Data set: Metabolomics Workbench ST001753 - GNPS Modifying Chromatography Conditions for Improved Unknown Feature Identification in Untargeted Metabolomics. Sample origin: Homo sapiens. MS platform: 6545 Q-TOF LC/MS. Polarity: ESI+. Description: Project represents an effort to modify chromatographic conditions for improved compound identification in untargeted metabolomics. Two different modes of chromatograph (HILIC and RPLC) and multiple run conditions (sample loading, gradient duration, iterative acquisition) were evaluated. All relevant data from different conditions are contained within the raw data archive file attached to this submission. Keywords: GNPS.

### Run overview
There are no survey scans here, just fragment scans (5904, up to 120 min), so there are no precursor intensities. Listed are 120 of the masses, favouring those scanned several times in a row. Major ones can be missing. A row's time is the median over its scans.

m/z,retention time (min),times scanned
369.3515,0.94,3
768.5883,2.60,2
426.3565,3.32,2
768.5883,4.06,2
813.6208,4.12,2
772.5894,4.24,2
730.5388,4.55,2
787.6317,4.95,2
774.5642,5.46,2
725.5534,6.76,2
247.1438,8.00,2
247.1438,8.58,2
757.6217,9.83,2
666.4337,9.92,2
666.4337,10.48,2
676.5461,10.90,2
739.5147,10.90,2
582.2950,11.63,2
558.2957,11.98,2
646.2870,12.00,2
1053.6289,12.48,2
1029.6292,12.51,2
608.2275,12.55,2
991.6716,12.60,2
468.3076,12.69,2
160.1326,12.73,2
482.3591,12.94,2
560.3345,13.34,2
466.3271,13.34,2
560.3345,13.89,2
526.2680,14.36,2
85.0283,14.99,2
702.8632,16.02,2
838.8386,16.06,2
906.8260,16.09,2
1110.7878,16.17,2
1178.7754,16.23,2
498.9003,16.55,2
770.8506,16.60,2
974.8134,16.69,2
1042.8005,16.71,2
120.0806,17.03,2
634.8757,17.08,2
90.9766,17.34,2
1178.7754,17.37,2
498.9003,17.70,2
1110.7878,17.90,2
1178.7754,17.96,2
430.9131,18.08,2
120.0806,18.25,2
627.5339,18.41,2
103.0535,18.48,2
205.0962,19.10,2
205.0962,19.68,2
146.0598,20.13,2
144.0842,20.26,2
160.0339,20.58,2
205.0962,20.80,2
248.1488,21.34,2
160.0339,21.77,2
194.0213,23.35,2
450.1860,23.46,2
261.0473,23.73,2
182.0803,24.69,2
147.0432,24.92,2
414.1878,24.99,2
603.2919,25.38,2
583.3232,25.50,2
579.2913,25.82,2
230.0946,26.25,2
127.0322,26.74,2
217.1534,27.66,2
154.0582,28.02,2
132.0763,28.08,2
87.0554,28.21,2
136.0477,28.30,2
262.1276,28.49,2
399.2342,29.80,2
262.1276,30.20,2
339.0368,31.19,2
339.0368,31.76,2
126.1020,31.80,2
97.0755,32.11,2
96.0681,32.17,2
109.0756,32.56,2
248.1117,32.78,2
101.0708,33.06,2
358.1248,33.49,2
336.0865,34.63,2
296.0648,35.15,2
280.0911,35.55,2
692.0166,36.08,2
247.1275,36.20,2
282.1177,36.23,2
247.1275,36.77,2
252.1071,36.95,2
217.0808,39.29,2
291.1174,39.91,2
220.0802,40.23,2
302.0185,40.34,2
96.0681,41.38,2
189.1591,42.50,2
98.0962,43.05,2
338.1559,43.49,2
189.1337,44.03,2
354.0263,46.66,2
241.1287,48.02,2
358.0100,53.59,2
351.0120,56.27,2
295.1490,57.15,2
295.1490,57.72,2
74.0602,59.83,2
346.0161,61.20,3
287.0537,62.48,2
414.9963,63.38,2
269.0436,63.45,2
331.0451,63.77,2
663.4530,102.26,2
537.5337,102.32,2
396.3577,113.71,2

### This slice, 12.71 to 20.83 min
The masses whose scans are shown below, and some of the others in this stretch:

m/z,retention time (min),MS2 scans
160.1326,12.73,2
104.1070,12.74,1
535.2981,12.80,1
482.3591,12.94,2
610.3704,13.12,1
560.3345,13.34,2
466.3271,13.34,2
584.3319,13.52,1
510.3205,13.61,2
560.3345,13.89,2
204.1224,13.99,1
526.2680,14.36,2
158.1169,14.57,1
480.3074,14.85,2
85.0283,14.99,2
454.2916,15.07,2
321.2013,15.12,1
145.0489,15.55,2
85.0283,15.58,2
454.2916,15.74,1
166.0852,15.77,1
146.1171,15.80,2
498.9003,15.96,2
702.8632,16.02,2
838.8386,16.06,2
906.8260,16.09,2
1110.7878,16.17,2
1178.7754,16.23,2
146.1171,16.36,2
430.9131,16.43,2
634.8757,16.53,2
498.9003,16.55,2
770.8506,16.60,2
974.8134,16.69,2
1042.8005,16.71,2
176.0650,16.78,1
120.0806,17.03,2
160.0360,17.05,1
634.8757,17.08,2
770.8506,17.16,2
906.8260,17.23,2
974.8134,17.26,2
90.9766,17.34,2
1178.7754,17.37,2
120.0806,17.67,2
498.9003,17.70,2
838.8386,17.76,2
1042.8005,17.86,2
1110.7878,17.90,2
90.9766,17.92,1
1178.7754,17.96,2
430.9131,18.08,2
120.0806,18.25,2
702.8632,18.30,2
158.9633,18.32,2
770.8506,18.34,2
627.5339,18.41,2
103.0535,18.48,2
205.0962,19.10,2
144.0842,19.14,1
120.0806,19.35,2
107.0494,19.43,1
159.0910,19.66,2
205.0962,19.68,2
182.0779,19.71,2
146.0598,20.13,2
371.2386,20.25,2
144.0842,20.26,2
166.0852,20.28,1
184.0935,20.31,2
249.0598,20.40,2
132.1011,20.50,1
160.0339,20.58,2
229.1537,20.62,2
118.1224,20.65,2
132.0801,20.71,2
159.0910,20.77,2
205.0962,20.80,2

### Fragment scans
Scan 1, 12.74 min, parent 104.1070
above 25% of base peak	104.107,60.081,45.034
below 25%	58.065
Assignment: Likely Choline, C[N+](C)(C)CCO or a close isomer (C5H14NO, [M]+).
Candidates for C5H14NO [M]+, with the chance of each:
- Choline, C[N+](C)(C)CCO 0.47
- not listed 0.53
Peak formulas, by exact mass:
- 45.034: C2H5O+ loss of C3H9N
- 58.065: C3H8N+ loss of C2H6O
- 60.081: C3H10N+ loss of C2H4O
- 104.107: C5H14NO+ (precursor)

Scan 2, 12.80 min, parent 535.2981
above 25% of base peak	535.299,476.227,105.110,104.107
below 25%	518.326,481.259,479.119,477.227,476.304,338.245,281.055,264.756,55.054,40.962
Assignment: Neutral losses: C3H9N to 476.227. By mass alone: 104.107 C5H14NO+.

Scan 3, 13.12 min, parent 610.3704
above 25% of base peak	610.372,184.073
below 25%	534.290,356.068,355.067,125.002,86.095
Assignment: Likely formula C29H56NO10P ([M+H]+, ion C29H57NO10P+). Class: Glycerophospholipids.
Peak formulas, by exact mass:
- 184.073: C5H15NO4P+
- 610.372: C29H57NO10P+ (precursor)

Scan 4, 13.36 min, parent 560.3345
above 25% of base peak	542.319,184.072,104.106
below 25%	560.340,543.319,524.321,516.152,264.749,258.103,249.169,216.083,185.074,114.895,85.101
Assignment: Likely the lipid LPC 20:4;O (C28H50NO8P, [M+H]+).
Peak formulas, by exact mass:
- 85.101: C6H13+
- 104.106: C5H14NO+
- 184.072: C5H15NO4P+
- 249.169: C12H25O5+
- 560.340: C28H51NO8P+ (precursor)

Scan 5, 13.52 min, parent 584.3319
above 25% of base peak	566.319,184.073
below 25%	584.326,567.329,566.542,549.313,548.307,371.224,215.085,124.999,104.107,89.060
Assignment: Likely formula C30H50NO8P ([M+H]+, ion C30H51NO8P+). Class: Glycerophospholipids.
Peak formulas, by exact mass:
- 104.107: C5H14NO+
- 124.999: C2H6O4P+
- 184.073: C5H15NO4P+
- 371.224: C23H31O4+
- 566.319: C30H49NO7P+ loss of H2O

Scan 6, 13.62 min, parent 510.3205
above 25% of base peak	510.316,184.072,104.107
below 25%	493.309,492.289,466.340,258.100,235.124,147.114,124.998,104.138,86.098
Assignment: Tentatively the lipid LPC 16:1;O (C24H48NO8P, [M+H]+).
Peak formulas, by exact mass:
- 86.098: C5H12N+
- 104.107: C5H14NO+
- 510.316: C24H49NO8P+ (precursor)

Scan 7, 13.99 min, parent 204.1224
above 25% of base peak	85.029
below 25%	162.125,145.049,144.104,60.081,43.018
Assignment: Composition C9H18NO4+; not identified further. Class: Carboxylic acids and derivatives.
Peak formulas, by exact mass:
- 43.018: C2H3O+ loss of C7H15NO3
- 60.081: C3H10N+ loss of C6H8O4
- 85.029: C4H5O2+ loss of C5H13NO2
- 145.049: C6H9O4+ loss of C3H9N

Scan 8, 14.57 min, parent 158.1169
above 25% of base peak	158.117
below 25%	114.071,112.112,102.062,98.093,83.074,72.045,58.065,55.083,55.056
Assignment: Likely formula C8H15NO2 ([M+H]+, ion C8H16NO2+).
Candidates for C8H15NO2 [M+H]+, with the chance of each:
- 2-(cyclobutylamino)butanoic acid, CCC(NC1CCC1)C(=O)O 0.08
- methyl (3S)-1-methylpiperidine-3-carboxylate, COC(=O)C1CCCN(C)C1 0.03
- not listed 0.89
Peak formulas, by exact mass:
- 58.065: C3H8N+ loss of C5H8O2
- 72.045: C3H6NO+ loss of C5H10O
- 112.112: C7H14N+ loss of CH2O2
- 158.117: C8H16NO2+ (precursor)

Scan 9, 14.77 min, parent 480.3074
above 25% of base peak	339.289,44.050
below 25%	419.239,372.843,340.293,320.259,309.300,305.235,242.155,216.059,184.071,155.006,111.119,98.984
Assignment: Composition C23H47NO7P+; not identified further. Class: Glycerophospholipids.
Peak formulas, by exact mass:
- 44.050: C2H6N+
- 98.984: H4O4P+
- 242.155: C16H20NO+
- 320.259: C20H34NO2+
- 339.289: C21H39O3+ loss of C2H8NO4P

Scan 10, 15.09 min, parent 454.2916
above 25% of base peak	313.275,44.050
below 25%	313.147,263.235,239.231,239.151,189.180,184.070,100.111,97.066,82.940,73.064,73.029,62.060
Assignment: Composition C21H45NO7P+; not identified further.
Peak formulas, by exact mass:
- 44.050: C2H6N+
- 62.060: C2H8NO+
- 73.029: C3H5O2+
- 73.064: C4H9O+
- 97.066: C6H9O+
- 100.111: C6H14N+
- 263.235: C18H31O+
- 313.275: C19H37O3+ loss of C2H8NO4P

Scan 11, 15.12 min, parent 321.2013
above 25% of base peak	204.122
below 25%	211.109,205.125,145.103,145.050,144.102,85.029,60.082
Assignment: Ion formula probably C14H29N2O6+.
Peak formulas, by exact mass:
- 60.082: C3H10N+
- 85.029: C4H5O2+
- 145.050: C6H9O4+ loss of C8H20N2O2
- 204.122: C9H18NO4+ loss of C5H11NO2

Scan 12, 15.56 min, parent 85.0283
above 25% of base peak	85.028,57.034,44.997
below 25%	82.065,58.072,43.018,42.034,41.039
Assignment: Ion formula probably C4H5O2+. Possibly formed in the source.
Peak formulas, by exact mass:
- 41.039: C3H5+ loss of CO2
- 43.018: C2H3O+ loss of C2H2O
- 44.997: CHO2+ loss of C3H4
- 57.034: C3H5O+ loss of CO
- 85.028: C4H5O2+ (precursor)

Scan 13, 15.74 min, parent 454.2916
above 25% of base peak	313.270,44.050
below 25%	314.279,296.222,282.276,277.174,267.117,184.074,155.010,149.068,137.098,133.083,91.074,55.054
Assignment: Precursor ion composition C21H45NO7P+; no structure assigned.
Peak formulas, by exact mass:
- 44.050: C2H6N+
- 55.054: C4H7+
- 91.074: C4H11O2+
- 155.010: C3H8O5P+

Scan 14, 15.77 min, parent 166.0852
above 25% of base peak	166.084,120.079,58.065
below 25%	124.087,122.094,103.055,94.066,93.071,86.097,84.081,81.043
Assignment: Neutral losses: CH2O2 to 120.079. By mass alone: 103.055 C8H7+, 94.066 C6H8N+, 86.097 C5H12N+, 84.081 C5H10N+, 58.065 C3H8N+.

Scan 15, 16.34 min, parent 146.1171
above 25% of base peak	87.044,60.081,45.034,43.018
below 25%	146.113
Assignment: Tentatively Deoxycarnitine, C[N+](C)(C)CCCC(=O)O or a related isomer (C7H16NO2, [M]+).
Candidates for C7H16NO2 [M]+, with the chance of each:
- Deoxycarnitine, C[N+](C)(C)CCCC(=O)O 0.29
- 1-acetyloxyethyl(trimethyl)azanium, CC(=O)OC(C)[N+](C)(C)C 0.06
- 1-carboxypropan-2-yl(trimethyl)azanium, CC(CC(=O)O)[N+](C)(C)C 0.06
- Acetylcholine, CC(=O)OCC[N+](C)(C)C 0.04
- not listed 0.55
Peak formulas, by exact mass:
- 43.018: C2H3O+ loss of C5H13NO
- 45.034: C2H5O+ loss of C5H11NO
- 60.081: C3H10N+ loss of C4H6O2
- 87.044: C4H7O2+ loss of C3H9N

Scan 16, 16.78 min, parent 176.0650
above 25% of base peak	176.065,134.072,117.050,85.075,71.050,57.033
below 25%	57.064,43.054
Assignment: Unassigned.

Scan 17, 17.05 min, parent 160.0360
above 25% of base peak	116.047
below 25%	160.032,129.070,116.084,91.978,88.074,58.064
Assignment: Likely formula C7H7NO2 ([M+Na]+, ion C7H7NNaO2+). A better scan would help confirm this.
Candidates for C7H7NO2 [M+Na]+, with the chance of each:
- 6-methylpyridine-2-carboxylic acid, Cc1cccc(C(=O)O)n1 0.24
- 3-Methylpicolinic acid, Cc1cccnc1C(=O)O 0.06
- 4-methylpyridine-2-carboxylic acid, Cc1ccnc(C(=O)O)c1 0.03
- not listed 0.67
Peak formulas, by exact mass:
- 116.047: C6H7NNa+ loss of CO2

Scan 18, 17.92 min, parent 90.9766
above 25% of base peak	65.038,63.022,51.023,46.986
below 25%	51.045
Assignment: Neutral losses: CO2 to 46.986.

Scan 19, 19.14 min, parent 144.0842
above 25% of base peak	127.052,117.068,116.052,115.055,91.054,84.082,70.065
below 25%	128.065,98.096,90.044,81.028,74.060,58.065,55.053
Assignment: By mass alone: 98.096 C6H12N+, 70.065 C4H8N+, 58.065 C3H8N+, 55.053 C4H7+.

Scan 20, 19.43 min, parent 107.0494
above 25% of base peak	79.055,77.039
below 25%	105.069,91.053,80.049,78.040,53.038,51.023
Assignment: Composition C7H7O+; not identified further.
Peak formulas, by exact mass:
- 51.023: C4H3+ loss of C3H4O
- 53.038: C4H5+ loss of C3H2O
- 77.039: C6H5+ loss of CH2O
- 79.055: C6H7+ loss of CO

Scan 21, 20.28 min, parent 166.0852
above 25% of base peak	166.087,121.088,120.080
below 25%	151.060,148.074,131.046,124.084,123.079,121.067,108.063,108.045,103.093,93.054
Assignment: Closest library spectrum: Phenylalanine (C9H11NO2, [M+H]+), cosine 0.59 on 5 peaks; too weak to name it. Tentative formulas, best first: C9H12NO2+, score 0.92. Top candidate: [M+H]+ of C9H11NO2. Under C9H12NO2+: peaks explained: 120.080 C8H10N+, 108.045 C6H6NO+. Neutral losses: CH2O2 to 120.080.

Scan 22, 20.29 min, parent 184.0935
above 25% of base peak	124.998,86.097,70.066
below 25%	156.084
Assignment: Likely formula C7H15NO3 ([M+Na]+, ion C7H15NNaO3+). Class: Organonitrogen compounds. This ion alone may not settle the call.
Peak formulas, by exact mass:
- 70.066: C4H8N+ loss of C3H7NaO3
- 86.097: C5H12N+ loss of C2H3NaO3

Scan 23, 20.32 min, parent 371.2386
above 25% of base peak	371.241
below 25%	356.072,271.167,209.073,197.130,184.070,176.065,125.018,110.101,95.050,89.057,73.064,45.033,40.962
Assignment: By mass alone: 95.050 C6H7O+, 45.033 C2H5O+.

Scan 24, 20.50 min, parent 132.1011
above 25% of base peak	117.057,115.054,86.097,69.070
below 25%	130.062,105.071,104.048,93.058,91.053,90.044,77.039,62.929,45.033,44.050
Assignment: Likely Leucine, CC(C)CC(N)C(=O)O or a close isomer (C6H13NO2, [M+H]+).

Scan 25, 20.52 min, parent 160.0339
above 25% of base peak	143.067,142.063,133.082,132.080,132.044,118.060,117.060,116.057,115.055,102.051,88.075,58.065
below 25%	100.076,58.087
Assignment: By mass alone: 115.055 C9H7+.

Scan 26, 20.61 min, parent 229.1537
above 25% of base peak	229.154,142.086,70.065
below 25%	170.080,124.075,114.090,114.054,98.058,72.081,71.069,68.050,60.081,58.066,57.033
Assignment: [M]+ of C11H21N2O3; best candidate, uncertain: Tmap, CC(C(=O)N1CCCC1C(=O)[O-])[N+](C)(C)C. Class: Carboxylic acids and derivatives.
Candidates for C11H20N2O3 [M]+, with the chance of each:
- Tmap, CC(C(=O)N1CCCC1C(=O)[O-])[N+](C)(C)C 0.70
- not listed 0.30
Peak formulas, by exact mass:
- 58.066: C3H8N+ loss of C8H13NO3
- 60.081: C3H10N+ loss of C8H11NO3
- 70.065: C4H8N+ loss of C7H13NO3
- 114.054: C5H8NO2+ loss of C6H13NO
- 114.090: C6H12NO+ loss of C5H9NO2
- 124.075: C7H10NO+ loss of C4H11NO2
- 142.086: C7H12NO2+ loss of C4H9NO
- 170.080: C8H12NO3+ loss of C3H9N
- 229.154: C11H21N2O3+ (precursor)

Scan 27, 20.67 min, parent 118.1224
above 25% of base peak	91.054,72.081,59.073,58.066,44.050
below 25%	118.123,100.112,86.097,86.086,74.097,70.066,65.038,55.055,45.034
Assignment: Likely N,N-Diethylethanolamine, CCN(CC)CCO (C6H15NO, [M+H]+). Class: Organonitrogen compounds.
Candidates for C6H15NO [M+H]+, with the chance of each:
- N,N-Diethylethanolamine, CCN(CC)CCO 0.76
- not listed 0.24
Peak formulas, by exact mass:
- 44.050: C2H6N+ loss of C4H10O
- 45.034: C2H5O+ loss of C4H11N
- 55.055: C4H7+
- 58.066: C3H8N+ loss of C3H8O
- 70.066: C4H8N+
- 72.081: C4H10N+ loss of C2H6O
- 74.097: C4H12N+ loss of C2H4O
- 100.112: C6H14N+ loss of H2O
- 118.123: C6H16NO+ (precursor)

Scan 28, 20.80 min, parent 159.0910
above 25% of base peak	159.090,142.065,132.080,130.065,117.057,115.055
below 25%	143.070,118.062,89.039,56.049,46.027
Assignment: Likely formula C10H10N2 ([M+H]+, ion C10H11N2+).
Candidates for C10H10N2 [M+H]+, with the chance of each:
- 1,2,3,4-tetrahydropyrrolo[2,3-b]indole, c1ccc2c3c([nH]c2c1)NCC3 0.15
- not listed 0.85
Peak formulas, by exact mass:
- 56.049: C3H6N+ loss of C7H5N
- 89.039: C7H5+ loss of C3H6N2
- 115.055: C9H7+ loss of CH4N2
- 130.065: C9H8N+ loss of CH3N
- 132.080: C9H10N+ loss of HCN
- 142.065: C10H8N+ loss of NH3
- 159.090: C10H11N2+ (precursor)

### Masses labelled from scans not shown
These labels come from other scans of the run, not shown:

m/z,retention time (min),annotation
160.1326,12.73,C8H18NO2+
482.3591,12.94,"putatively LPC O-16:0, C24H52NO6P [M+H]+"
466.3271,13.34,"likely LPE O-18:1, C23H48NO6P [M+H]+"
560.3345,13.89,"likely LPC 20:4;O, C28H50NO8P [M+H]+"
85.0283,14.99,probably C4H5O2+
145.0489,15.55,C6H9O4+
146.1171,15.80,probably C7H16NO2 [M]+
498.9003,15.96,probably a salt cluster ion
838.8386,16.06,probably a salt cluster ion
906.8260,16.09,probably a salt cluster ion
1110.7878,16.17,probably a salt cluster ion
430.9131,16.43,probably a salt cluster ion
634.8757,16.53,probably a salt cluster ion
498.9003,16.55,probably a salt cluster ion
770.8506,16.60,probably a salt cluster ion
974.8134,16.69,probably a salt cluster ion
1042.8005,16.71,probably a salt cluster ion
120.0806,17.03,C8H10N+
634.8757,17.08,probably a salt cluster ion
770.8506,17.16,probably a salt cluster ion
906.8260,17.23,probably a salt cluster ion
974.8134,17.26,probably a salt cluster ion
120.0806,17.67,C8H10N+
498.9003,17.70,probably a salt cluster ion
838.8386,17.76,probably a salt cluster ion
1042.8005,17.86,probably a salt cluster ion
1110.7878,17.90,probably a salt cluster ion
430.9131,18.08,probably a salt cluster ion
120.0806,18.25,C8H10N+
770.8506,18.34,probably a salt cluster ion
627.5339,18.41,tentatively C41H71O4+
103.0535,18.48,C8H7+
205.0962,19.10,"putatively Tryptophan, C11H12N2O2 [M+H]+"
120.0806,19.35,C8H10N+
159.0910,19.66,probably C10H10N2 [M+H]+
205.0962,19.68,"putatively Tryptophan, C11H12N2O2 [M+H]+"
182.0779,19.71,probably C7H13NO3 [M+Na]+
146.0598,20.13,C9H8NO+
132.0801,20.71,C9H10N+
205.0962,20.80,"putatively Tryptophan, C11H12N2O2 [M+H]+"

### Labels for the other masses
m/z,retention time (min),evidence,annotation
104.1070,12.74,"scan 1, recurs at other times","likely Choline or an isomer, C5H14NO [M]+ (perhaps background, or a peak's tail)"
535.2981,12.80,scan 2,unlabelled
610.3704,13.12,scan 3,probably C29H56NO10P [M+H]+
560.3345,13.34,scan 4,"likely LPC 20:4;O, C28H50NO8P [M+H]+"
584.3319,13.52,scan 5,probably C30H50NO8P [M+H]+
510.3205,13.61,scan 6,"tentatively LPC 16:1;O, C24H48NO8P [M+H]+"
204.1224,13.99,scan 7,C9H18NO4+
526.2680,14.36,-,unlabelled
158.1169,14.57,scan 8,probably C8H15NO2 [M+H]+
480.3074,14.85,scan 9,C23H47NO7P+
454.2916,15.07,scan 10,C21H45NO7P+
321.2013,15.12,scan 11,tentatively C14H29N2O6+
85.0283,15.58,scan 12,tentatively C4H5O2+
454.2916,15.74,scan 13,C21H45NO7P+
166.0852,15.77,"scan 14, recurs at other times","unlabelled (perhaps background, or a peak's tail)"
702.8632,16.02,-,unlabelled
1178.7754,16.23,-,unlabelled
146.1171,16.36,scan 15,"tentatively Deoxycarnitine or an isomer, C7H16NO2 [M]+"
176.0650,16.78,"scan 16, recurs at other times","unlabelled (perhaps background, or a peak's tail)"
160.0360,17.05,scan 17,probably C7H7NO2 [M+Na]+
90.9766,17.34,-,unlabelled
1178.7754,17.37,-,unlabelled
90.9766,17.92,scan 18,unlabelled
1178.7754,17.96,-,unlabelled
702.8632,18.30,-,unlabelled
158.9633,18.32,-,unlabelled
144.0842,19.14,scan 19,unlabelled
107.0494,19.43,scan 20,C7H7O+
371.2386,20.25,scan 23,unlabelled
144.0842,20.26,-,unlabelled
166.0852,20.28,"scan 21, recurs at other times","unlabelled (perhaps background, or a peak's tail)"
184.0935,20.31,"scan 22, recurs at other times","probably C7H15NO3 [M+Na]+ (perhaps background, or a peak's tail)"
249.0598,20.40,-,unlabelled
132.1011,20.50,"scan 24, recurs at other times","likely Leucine or an isomer, C6H13NO2 [M+H]+ (perhaps background, or a peak's tail)"
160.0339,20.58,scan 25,unlabelled
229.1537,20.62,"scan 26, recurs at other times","tentatively Tmap, C11H21N2O3 [M]+ (perhaps background, or a peak's tail)"
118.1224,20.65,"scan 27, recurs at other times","likely N,N-Diethylethanolamine, C6H15NO [M+H]+, usually a lab contaminant (perhaps background, or a peak's tail)"
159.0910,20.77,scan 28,probably C10H10N2 [M+H]+